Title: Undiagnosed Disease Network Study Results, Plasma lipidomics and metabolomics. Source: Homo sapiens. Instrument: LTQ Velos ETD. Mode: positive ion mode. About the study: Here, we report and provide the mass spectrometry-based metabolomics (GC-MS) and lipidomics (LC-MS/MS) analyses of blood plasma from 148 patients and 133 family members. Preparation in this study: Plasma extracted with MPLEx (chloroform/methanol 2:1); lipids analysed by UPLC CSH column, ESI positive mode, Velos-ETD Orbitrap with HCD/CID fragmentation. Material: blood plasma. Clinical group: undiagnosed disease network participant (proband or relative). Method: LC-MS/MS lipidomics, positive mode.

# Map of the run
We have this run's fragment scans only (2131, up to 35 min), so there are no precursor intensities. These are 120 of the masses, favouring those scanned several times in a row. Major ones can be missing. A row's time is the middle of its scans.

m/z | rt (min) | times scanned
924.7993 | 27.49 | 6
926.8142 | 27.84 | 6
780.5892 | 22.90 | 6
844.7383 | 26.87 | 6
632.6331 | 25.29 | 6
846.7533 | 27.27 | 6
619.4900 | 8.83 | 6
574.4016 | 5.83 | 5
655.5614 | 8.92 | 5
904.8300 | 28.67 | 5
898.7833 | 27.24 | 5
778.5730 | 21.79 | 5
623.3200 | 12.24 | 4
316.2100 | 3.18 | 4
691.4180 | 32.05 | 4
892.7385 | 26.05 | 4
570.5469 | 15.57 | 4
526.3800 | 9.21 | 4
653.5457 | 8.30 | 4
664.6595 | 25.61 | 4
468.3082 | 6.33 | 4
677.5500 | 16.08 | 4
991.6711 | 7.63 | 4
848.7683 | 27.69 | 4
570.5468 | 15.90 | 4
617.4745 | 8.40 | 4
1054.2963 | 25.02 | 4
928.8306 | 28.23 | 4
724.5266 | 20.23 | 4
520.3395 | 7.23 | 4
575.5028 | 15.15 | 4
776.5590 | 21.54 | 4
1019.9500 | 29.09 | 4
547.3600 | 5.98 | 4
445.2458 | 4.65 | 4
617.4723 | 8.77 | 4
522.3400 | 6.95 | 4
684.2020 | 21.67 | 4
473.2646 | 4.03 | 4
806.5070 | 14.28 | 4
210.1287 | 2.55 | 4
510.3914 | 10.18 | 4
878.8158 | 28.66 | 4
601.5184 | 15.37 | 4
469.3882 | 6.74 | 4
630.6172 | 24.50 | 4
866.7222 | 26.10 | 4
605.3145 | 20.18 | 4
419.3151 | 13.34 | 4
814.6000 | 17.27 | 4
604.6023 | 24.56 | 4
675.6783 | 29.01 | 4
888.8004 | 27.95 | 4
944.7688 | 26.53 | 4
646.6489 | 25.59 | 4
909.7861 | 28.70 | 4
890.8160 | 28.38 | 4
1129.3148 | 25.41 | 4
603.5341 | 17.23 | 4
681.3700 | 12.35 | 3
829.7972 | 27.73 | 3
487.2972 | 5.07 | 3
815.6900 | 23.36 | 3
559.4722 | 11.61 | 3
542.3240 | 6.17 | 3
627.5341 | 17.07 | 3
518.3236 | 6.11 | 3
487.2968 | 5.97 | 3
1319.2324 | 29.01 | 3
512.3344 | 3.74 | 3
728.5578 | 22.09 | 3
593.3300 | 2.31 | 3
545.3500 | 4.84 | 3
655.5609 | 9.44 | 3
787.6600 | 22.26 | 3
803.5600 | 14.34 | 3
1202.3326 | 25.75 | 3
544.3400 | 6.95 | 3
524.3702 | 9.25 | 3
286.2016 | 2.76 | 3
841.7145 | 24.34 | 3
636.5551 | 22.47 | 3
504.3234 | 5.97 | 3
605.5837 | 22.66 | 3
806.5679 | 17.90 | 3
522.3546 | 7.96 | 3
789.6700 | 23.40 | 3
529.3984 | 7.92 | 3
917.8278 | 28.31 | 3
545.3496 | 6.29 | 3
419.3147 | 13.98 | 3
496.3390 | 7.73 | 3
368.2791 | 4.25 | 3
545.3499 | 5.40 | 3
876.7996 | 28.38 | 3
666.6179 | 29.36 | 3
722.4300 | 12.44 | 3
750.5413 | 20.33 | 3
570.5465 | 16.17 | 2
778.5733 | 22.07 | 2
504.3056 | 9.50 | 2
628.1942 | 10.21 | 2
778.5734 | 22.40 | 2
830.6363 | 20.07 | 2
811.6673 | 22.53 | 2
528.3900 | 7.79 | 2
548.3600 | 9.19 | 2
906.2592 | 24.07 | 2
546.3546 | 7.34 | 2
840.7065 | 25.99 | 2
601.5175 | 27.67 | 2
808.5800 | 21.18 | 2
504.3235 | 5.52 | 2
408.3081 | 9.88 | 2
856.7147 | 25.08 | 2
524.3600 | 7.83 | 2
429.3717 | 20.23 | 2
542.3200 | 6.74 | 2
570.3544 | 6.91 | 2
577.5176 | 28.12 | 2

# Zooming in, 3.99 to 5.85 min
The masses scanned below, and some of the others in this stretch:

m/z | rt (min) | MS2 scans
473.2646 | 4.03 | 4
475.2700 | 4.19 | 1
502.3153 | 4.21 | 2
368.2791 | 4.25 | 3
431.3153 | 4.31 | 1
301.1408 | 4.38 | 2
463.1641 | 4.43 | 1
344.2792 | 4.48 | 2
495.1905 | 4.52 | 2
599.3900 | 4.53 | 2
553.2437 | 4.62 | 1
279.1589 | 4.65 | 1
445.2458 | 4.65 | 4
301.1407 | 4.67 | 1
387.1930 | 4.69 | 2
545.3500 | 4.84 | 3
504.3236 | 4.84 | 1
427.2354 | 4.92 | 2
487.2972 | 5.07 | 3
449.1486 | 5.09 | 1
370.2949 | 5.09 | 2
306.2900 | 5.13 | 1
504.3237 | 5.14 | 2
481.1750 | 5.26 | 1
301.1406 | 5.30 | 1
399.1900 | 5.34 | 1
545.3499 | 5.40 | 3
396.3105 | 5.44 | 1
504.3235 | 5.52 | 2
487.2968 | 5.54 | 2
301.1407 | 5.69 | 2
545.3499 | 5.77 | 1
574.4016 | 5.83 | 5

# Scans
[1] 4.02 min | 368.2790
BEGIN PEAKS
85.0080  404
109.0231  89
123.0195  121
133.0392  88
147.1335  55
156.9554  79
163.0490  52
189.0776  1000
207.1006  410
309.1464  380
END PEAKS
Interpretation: Tentative composition C21H38NO4+. Some main peaks are unassigned, so the spectrum may be mixed.

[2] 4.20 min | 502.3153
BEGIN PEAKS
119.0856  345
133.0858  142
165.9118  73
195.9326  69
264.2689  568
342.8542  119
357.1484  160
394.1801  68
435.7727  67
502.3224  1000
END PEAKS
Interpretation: Fragments with one fitting formula: 133.0858 C6H13O3+, 119.0856 C9H11+. Commonly read as 133.0858 (polyethylene glycol unit), though other structures fit.

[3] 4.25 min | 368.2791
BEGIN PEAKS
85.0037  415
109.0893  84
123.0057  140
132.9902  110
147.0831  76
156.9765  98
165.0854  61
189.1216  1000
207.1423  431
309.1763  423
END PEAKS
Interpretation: Tentative composition C21H38NO4+. Some main peaks are unassigned, so the spectrum may be mixed.

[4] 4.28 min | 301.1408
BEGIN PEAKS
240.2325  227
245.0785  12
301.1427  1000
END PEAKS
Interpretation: Ion formula C16H22NaO4+; adduct and structure open. This ion alone may not settle the call.

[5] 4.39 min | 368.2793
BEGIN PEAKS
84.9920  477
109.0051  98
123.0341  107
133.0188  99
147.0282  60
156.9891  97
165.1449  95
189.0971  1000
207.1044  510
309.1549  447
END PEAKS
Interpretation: Tentative composition C21H38NO4+. Some main peaks are unassigned, so the spectrum may be mixed.

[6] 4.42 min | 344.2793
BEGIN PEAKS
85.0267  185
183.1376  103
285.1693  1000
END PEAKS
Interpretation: Tentative composition C19H38NO4+. This scan alone may not settle the call. Some main peaks are unassigned, so the spectrum may be mixed.

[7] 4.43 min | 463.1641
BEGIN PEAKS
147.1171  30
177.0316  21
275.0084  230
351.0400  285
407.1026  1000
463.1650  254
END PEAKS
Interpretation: Ranked ion formulas (unconfirmed): C20H33O8P2+, score 0.40. Precursor loses C4H8 to 407.1026.

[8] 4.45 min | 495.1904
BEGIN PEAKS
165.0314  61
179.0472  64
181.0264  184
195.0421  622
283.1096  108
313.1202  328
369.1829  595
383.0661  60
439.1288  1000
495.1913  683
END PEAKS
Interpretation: Ranked ion formulas (unconfirmed): C21H37O9P2+, score 0.83. Top candidate: [M+H]+ of C21H36O9P2. Assuming C21H37O9P2+: assigned product ions: 439.1288 C17H29O9P2+, 383.0661 C13H21O9P2+, 369.1829 C19H30O5P+, 313.1202 C15H22O5P+, 283.1096 C14H20O4P+, 195.0421 C6H12O5P+, 181.0264 C5H10O5P+, 179.0472 C6H12O4P+, 165.0314 C5H10O4P+. Precursor loses C4H8 to 439.1288.

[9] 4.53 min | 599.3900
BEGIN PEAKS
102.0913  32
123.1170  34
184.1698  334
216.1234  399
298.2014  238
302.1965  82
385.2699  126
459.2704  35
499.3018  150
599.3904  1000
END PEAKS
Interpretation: Ranked ion formulas (unconfirmed): C31H55N2O9+, score 0.35. Fragments with one fitting formula: 123.1170 C9H15+, 102.0913 C5H12NO+.

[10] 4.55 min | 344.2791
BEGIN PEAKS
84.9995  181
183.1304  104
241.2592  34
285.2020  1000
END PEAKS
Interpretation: Tentative composition C19H38NO4+. Some main peaks are unassigned, so the spectrum may be mixed.

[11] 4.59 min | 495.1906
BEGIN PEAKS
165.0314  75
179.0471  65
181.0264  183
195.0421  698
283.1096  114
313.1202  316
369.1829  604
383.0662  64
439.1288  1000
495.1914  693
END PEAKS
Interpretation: Ranked ion formulas (unconfirmed): C21H37O9P2+, score 0.78. Top candidate: [M+H]+ of C21H36O9P2. Assuming C21H37O9P2+: assigned ions: 439.1288 C17H29O9P2+, 383.0662 C13H21O9P2+, 369.1829 C19H30O5P+, 313.1202 C15H22O5P+, 283.1096 C14H20O4P+, 195.0421 C6H12O5P+, 181.0264 C5H10O5P+, 179.0471 C6H12O4P+, 165.0314 C5H10O4P+. Precursor loses C4H8 to 439.1288.

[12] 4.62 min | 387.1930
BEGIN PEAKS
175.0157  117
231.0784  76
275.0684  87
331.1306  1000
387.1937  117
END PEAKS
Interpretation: Ranked ion formulas (unconfirmed): C19H32O6P+, score 0.24. Precursor loses C4H8 to 331.1306.

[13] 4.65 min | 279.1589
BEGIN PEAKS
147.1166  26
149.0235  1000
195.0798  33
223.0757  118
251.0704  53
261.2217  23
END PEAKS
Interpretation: Tentatively Dibutyl phthalate, CCCCOC(=O)c1ccccc1C(=O)OCCCC or a related isomer (C16H22O4, [M+H]+). Class: Benzene and substituted derivatives.
Peaks: 149.0235 = C8H5O3+ loss of C8H18O

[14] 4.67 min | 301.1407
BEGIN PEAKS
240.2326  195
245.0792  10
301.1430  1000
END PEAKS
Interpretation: Ion formula C16H22NaO4+; adduct and structure open. This ion alone may not settle the call.

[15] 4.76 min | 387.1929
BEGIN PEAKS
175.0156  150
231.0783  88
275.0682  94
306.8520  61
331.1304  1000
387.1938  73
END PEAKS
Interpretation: Ranked ion formulas (unconfirmed): C19H32O6P+, score 0.29. Precursor loses C4H8 to 331.1304.

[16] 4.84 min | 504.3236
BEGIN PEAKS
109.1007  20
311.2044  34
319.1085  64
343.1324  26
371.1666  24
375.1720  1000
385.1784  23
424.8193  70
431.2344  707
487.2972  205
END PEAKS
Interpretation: Tentative composition C29H47NO4P+.
Peaks: 487.2972 = C29H44O4P+ loss of NH3 | 431.2344 = C25H36O4P+ loss of C4H11N | 375.1720 = C21H28O4P+ loss of C8H19N | 319.1085 = C17H20O4P+ loss of C12H27N
Ranked candidates for C29H43O4P [M+NH4]+: CC(C)(C)c1cc2c(c(C(C)(C)C)c1)OP(=O)(O)Oc1c(cc(C(C)(C)C)cc1C(C)(C)C)C2, p=47% | other, p=53%

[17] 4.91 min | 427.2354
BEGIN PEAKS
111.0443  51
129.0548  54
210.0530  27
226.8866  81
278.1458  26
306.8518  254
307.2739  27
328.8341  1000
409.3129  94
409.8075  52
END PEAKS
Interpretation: Fragments with one fitting formula: 129.0548 C6H9O3+, 111.0443 C6H7O2+.

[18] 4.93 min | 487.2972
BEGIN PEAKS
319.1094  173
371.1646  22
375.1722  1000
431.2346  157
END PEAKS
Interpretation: Tentatively CC(C)(C)c1cc2c(c(C(C)(C)C)c1)OP(=O)(O)Oc1c(cc(C(C)(C)C)cc1C(C)(C)C)C2 (C29H43O4P, [M+H]+). Class: Organic phosphoric acids and derivatives.
Peaks: 431.2346 = C25H36O4P+ loss of C4H8 | 375.1722 = C21H28O4P+ loss of C8H16 | 319.1094 = C17H20O4P+ loss of C12H24
Ranked candidates for C29H43O4P [M+H]+: CC(C)(C)c1cc2c(c(C(C)(C)C)c1)OP(=O)(O)Oc1c(cc(C(C)(C)C)cc1C(C)(C)C)C2, p=53% | CC(C)(C)c1ccc2c(C(C)(C)C)c1Cc1c(C(C)(C)C)ccc(c1C(C)(C)C)OP(=O)(O)O2, p=4% | COP1(=O)Oc2c(cc(C(C)(C)C)cc2C(C)(C)C)-c2cc(C(C)(C)C)cc(C(C)(C)C)c2O1, p=4% | CC(C)(C)c1cc2c(c(C(C)(C)C)c1)Cc1c(cc(C(C)(C)C)cc1C(C)(C)C)OP(=O)(O)O2, p=4% | other, p=35%

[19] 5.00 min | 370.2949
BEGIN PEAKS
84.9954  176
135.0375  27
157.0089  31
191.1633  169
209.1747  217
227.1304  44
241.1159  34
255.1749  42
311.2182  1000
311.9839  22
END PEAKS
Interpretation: Tentative composition C21H40NO4+. Some main peaks are unassigned, so the spectrum may be mixed.

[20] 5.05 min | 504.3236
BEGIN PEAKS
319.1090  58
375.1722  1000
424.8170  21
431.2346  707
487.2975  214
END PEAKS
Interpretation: Elutes with scan 18, and together they fit one molecule, C29H43O4P, as [M+H]+ there and [M+NH4]+ here. That would make the ion C29H47NO4P+.
Peaks: 487.2975 = C29H44O4P+ loss of NH3 | 431.2346 = C25H36O4P+ loss of C4H11N | 375.1722 = C21H28O4P+ loss of C8H19N | 319.1090 = C17H20O4P+ loss of C12H27N
Ranked candidates for C29H43O4P [M+NH4]+: CC(C)(C)c1cc2c(c(C(C)(C)C)c1)OP(=O)(O)Oc1c(cc(C(C)(C)C)cc1C(C)(C)C)C2, p=47% | other, p=53%

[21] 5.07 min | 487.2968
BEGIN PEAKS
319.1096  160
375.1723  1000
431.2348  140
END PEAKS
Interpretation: Tentatively CC(C)(C)c1cc2c(c(C(C)(C)C)c1)OP(=O)(O)Oc1c(cc(C(C)(C)C)cc1C(C)(C)C)C2 (C29H43O4P, [M+H]+). Class: Organic phosphoric acids and derivatives.
Peaks: 431.2348 = C25H36O4P+ loss of C4H8 | 375.1723 = C21H28O4P+ loss of C8H16 | 319.1096 = C17H20O4P+ loss of C12H24
Ranked candidates for C29H43O4P [M+H]+: CC(C)(C)c1cc2c(c(C(C)(C)C)c1)OP(=O)(O)Oc1c(cc(C(C)(C)C)cc1C(C)(C)C)C2, p=53% | CC(C)(C)c1ccc2c(C(C)(C)C)c1Cc1c(C(C)(C)C)ccc(c1C(C)(C)C)OP(=O)(O)O2, p=4% | COP1(=O)Oc2c(cc(C(C)(C)C)cc2C(C)(C)C)-c2cc(C(C)(C)C)cc(C(C)(C)C)c2O1, p=4% | CC(C)(C)c1cc2c(c(C(C)(C)C)c1)Cc1c(cc(C(C)(C)C)cc1C(C)(C)C)OP(=O)(O)O2, p=4% | other, p=35%

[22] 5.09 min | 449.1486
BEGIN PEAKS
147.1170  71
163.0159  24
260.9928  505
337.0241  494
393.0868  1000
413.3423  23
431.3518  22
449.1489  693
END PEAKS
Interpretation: Precursor loses C4H8 to 393.0868. Fragments with one fitting formula: 147.1170 C11H15+.

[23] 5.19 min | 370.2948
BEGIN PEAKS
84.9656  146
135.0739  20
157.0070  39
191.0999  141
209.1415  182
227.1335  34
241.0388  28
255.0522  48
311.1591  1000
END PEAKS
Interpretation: Ion formula C21H40NO4+; adduct and structure open. This scan alone may not settle the call. Some main peaks are unassigned, so the spectrum may be mixed.

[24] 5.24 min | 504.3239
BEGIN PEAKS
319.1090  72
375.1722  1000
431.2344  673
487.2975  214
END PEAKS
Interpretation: This mass peaks at the same time as that of scan 18, and together they fit one molecule, C29H43O4P, as [M+H]+ there and [M+NH4]+ here. The ion is then C29H47NO4P+.
Peaks: 487.2975 = C29H44O4P+ loss of NH3 | 431.2344 = C25H36O4P+ loss of C4H11N | 375.1722 = C21H28O4P+ loss of C8H19N | 319.1090 = C17H20O4P+ loss of C12H27N
Ranked candidates for C29H43O4P [M+NH4]+: CC(C)(C)c1cc2c(c(C(C)(C)C)c1)OP(=O)(O)Oc1c(cc(C(C)(C)C)cc1C(C)(C)C)C2, p=47% | other, p=53%

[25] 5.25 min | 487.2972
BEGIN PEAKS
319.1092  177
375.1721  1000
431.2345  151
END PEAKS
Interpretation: Tentatively CC(C)(C)c1cc2c(c(C(C)(C)C)c1)OP(=O)(O)Oc1c(cc(C(C)(C)C)cc1C(C)(C)C)C2 (C29H43O4P, [M+H]+).
Peaks: 431.2345 = C25H36O4P+ loss of C4H8 | 375.1721 = C21H28O4P+ loss of C8H16 | 319.1092 = C17H20O4P+ loss of C12H24
Ranked candidates for C29H43O4P [M+H]+: CC(C)(C)c1cc2c(c(C(C)(C)C)c1)OP(=O)(O)Oc1c(cc(C(C)(C)C)cc1C(C)(C)C)C2, p=54% | CC(C)(C)c1ccc2c(C(C)(C)C)c1Cc1c(C(C)(C)C)ccc(c1C(C)(C)C)OP(=O)(O)O2, p=4% | COP1(=O)Oc2c(cc(C(C)(C)C)cc2C(C)(C)C)-c2cc(C(C)(C)C)cc(C(C)(C)C)c2O1, p=4% | CC(C)(C)c1cc2c(c(C(C)(C)C)c1)Cc1c(cc(C(C)(C)C)cc1C(C)(C)C)OP(=O)(O)O2, p=4% | other, p=34%

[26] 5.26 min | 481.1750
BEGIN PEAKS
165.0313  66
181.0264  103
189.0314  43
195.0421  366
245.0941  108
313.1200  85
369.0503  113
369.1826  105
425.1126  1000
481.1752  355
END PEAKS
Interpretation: Ranked ion formulas (unconfirmed): C20H35O9P2+, score 0.18. Precursor loses C4H8 to 425.1126.

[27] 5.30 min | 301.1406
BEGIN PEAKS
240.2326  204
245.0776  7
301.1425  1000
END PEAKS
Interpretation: Tentative composition C16H22NaO4+. This ion alone may not settle the call.

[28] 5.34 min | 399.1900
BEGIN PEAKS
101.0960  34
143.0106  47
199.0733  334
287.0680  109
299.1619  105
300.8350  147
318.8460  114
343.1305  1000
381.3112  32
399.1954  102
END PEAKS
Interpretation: Tentative composition C22H27N2O5+. This scan alone may not settle the call.

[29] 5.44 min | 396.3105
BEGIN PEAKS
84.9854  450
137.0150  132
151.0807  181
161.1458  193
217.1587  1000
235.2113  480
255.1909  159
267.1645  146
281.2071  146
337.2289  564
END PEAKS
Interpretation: Tentative composition C23H42NO4+. Some main peaks are unassigned, so the spectrum may be mixed.

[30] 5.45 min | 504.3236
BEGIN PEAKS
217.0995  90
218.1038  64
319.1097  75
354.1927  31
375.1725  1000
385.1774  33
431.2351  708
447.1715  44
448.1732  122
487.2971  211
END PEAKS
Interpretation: Tentative composition C29H47NO4P+.
Peaks: 487.2971 = C29H44O4P+ loss of NH3 | 431.2351 = C25H36O4P+ loss of C4H11N | 375.1725 = C21H28O4P+ loss of C8H19N | 319.1097 = C17H20O4P+ loss of C12H27N | 217.0995 = C10H18O3P+
Ranked candidates for C29H43O4P [M+NH4]+: CC(C)(C)c1cc2c(c(C(C)(C)C)c1)OP(=O)(O)Oc1c(cc(C(C)(C)C)cc1C(C)(C)C)C2, p=47% | other, p=53%

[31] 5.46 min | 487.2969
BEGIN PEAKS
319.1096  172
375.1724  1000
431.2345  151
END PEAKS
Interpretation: Tentatively CC(C)(C)c1cc2c(c(C(C)(C)C)c1)OP(=O)(O)Oc1c(cc(C(C)(C)C)cc1C(C)(C)C)C2 (C29H43O4P, [M+H]+).
Peaks: 431.2345 = C25H36O4P+ loss of C4H8 | 375.1724 = C21H28O4P+ loss of C8H16 | 319.1096 = C17H20O4P+ loss of C12H24
Ranked candidates for C29H43O4P [M+H]+: CC(C)(C)c1cc2c(c(C(C)(C)C)c1)OP(=O)(O)Oc1c(cc(C(C)(C)C)cc1C(C)(C)C)C2, p=53% | CC(C)(C)c1ccc2c(C(C)(C)C)c1Cc1c(C(C)(C)C)ccc(c1C(C)(C)C)OP(=O)(O)O2, p=4% | COP1(=O)Oc2c(cc(C(C)(C)C)cc2C(C)(C)C)-c2cc(C(C)(C)C)cc(C(C)(C)C)c2O1, p=4% | CC(C)(C)c1cc2c(c(C(C)(C)C)c1)Cc1c(cc(C(C)(C)C)cc1C(C)(C)C)OP(=O)(O)O2, p=4% | other, p=35%

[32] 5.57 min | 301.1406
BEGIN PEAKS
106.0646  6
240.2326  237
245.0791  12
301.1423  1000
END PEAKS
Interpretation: Tentative composition C16H22NaO4+.

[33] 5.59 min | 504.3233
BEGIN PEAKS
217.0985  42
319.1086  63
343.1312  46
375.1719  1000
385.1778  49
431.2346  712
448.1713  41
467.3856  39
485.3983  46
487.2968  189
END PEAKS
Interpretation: Comes out with scan 31, and together they fit one molecule, C29H43O4P, as [M+H]+ there and [M+NH4]+ here. So this ion is probably C29H47NO4P+.
Peaks: 487.2968 = C29H44O4P+ loss of NH3 | 431.2346 = C25H36O4P+ loss of C4H11N | 375.1719 = C21H28O4P+ loss of C8H19N | 319.1086 = C17H20O4P+ loss of C12H27N | 217.0985 = C10H18O3P+
Ranked candidates for C29H43O4P [M+NH4]+: CC(C)(C)c1cc2c(c(C(C)(C)C)c1)OP(=O)(O)Oc1c(cc(C(C)(C)C)cc1C(C)(C)C)C2, p=47% | other, p=53%

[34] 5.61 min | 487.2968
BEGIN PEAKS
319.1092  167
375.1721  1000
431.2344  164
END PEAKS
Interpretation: Tentatively CC(C)(C)c1cc2c(c(C(C)(C)C)c1)OP(=O)(O)Oc1c(cc(C(C)(C)C)cc1C(C)(C)C)C2 (C29H43O4P, [M+H]+). Class: Organic phosphoric acids and derivatives.
Peaks: 431.2344 = C25H36O4P+ loss of C4H8 | 375.1721 = C21H28O4P+ loss of C8H16 | 319.1092 = C17H20O4P+ loss of C12H24
Ranked candidates for C29H43O4P [M+H]+: CC(C)(C)c1cc2c(c(C(C)(C)C)c1)OP(=O)(O)Oc1c(cc(C(C)(C)C)cc1C(C)(C)C)C2, p=53% | CC(C)(C)c1ccc2c(C(C)(C)C)c1Cc1c(C(C)(C)C)ccc(c1C(C)(C)C)OP(=O)(O)O2, p=4% | COP1(=O)Oc2c(cc(C(C)(C)C)cc2C(C)(C)C)-c2cc(C(C)(C)C)cc(C(C)(C)C)c2O1, p=4% | CC(C)(C)c1cc2c(c(C(C)(C)C)c1)Cc1c(cc(C(C)(C)C)cc1C(C)(C)C)OP(=O)(O)O2, p=4% | other, p=35%

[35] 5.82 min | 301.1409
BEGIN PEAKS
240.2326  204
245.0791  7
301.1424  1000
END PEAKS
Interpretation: Ion formula C16H22NaO4+; adduct and structure open. This ion alone may not settle the call.

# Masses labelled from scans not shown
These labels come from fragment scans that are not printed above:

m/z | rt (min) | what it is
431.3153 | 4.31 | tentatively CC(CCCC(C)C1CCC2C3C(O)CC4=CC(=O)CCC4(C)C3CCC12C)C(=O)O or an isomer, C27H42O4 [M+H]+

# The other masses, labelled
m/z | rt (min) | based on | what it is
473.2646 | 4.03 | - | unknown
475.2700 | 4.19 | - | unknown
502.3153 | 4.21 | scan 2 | unknown
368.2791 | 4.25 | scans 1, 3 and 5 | tentatively C21H38NO4+ (the spectrum may be mixed)
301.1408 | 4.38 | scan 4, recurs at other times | probably C16H22NaO4+ (perhaps background, or a peak's tail)
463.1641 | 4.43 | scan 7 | unknown
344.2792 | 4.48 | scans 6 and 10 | tentatively C19H38NO4+ (the spectrum may be mixed)
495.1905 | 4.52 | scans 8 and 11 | unknown
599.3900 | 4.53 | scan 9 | unknown
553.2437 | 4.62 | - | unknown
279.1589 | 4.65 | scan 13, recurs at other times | tentatively Dibutyl phthalate or an isomer, C16H22O4 [M+H]+, usually a lab contaminant (perhaps background, or a peak's tail)
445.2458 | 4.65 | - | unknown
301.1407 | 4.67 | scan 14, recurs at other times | probably C16H22NaO4+ (perhaps background, or a peak's tail)
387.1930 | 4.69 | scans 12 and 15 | unknown
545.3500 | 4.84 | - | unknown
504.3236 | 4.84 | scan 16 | tentatively C29H47NO4P+
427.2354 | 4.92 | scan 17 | unknown
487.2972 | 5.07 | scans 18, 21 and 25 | tentatively CC(C)(C)c1cc2c(c(C(C)(C)C)c1)OP(=O)(O)Oc1c(cc(C(C)(C)C)cc1C(C)(C)C)C2, C29H43O4P [M+H]+, usually a lab contaminant
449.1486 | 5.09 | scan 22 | unknown
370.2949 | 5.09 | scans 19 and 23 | tentatively C21H40NO4+ (the spectrum may be mixed)
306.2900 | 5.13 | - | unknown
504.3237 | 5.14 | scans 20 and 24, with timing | probably [M+NH4]+ of the molecule that gives 487.2972 (C29H43O4P), usually a lab contaminant
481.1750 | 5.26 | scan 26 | unknown
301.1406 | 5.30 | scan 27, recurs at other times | tentatively C16H22NaO4+ (perhaps background, or a peak's tail)
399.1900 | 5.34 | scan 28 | tentatively C22H27N2O5+
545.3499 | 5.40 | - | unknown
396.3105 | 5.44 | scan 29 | tentatively C23H42NO4+ (the spectrum may be mixed)
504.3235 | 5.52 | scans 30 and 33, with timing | probably [M+NH4]+ of the molecule that gives 487.2968 (C29H43O4P), usually a lab contaminant
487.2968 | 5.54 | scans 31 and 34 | tentatively CC(C)(C)c1cc2c(c(C(C)(C)C)c1)OP(=O)(O)Oc1c(cc(C(C)(C)C)cc1C(C)(C)C)C2, C29H43O4P [M+H]+, usually a lab contaminant
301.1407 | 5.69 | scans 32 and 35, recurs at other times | tentatively C16H22NaO4+ (perhaps background, or a peak's tail)
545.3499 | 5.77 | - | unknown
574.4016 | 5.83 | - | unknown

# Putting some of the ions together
- At 5.07 min, 2 masses probably come from one molecule, tentatively CC(C)(C)c1cc2c(c(C(C)(C)C)c1)OP(=O)(O)Oc1c(cc(C(C)(C)C)cc1C(C)(C)C)C2 (C29H43O4P), usually a lab contaminant: 487.2972 [M+H]+ and 504.3237 [M+NH4]+.
- At 5.54 min, 2 masses probably come from one molecule, tentatively CC(C)(C)c1cc2c(c(C(C)(C)C)c1)OP(=O)(O)Oc1c(cc(C(C)(C)C)cc1C(C)(C)C)C2 (C29H43O4P), usually a lab contaminant: 487.2968 [M+H]+ and 504.3235 [M+NH4]+.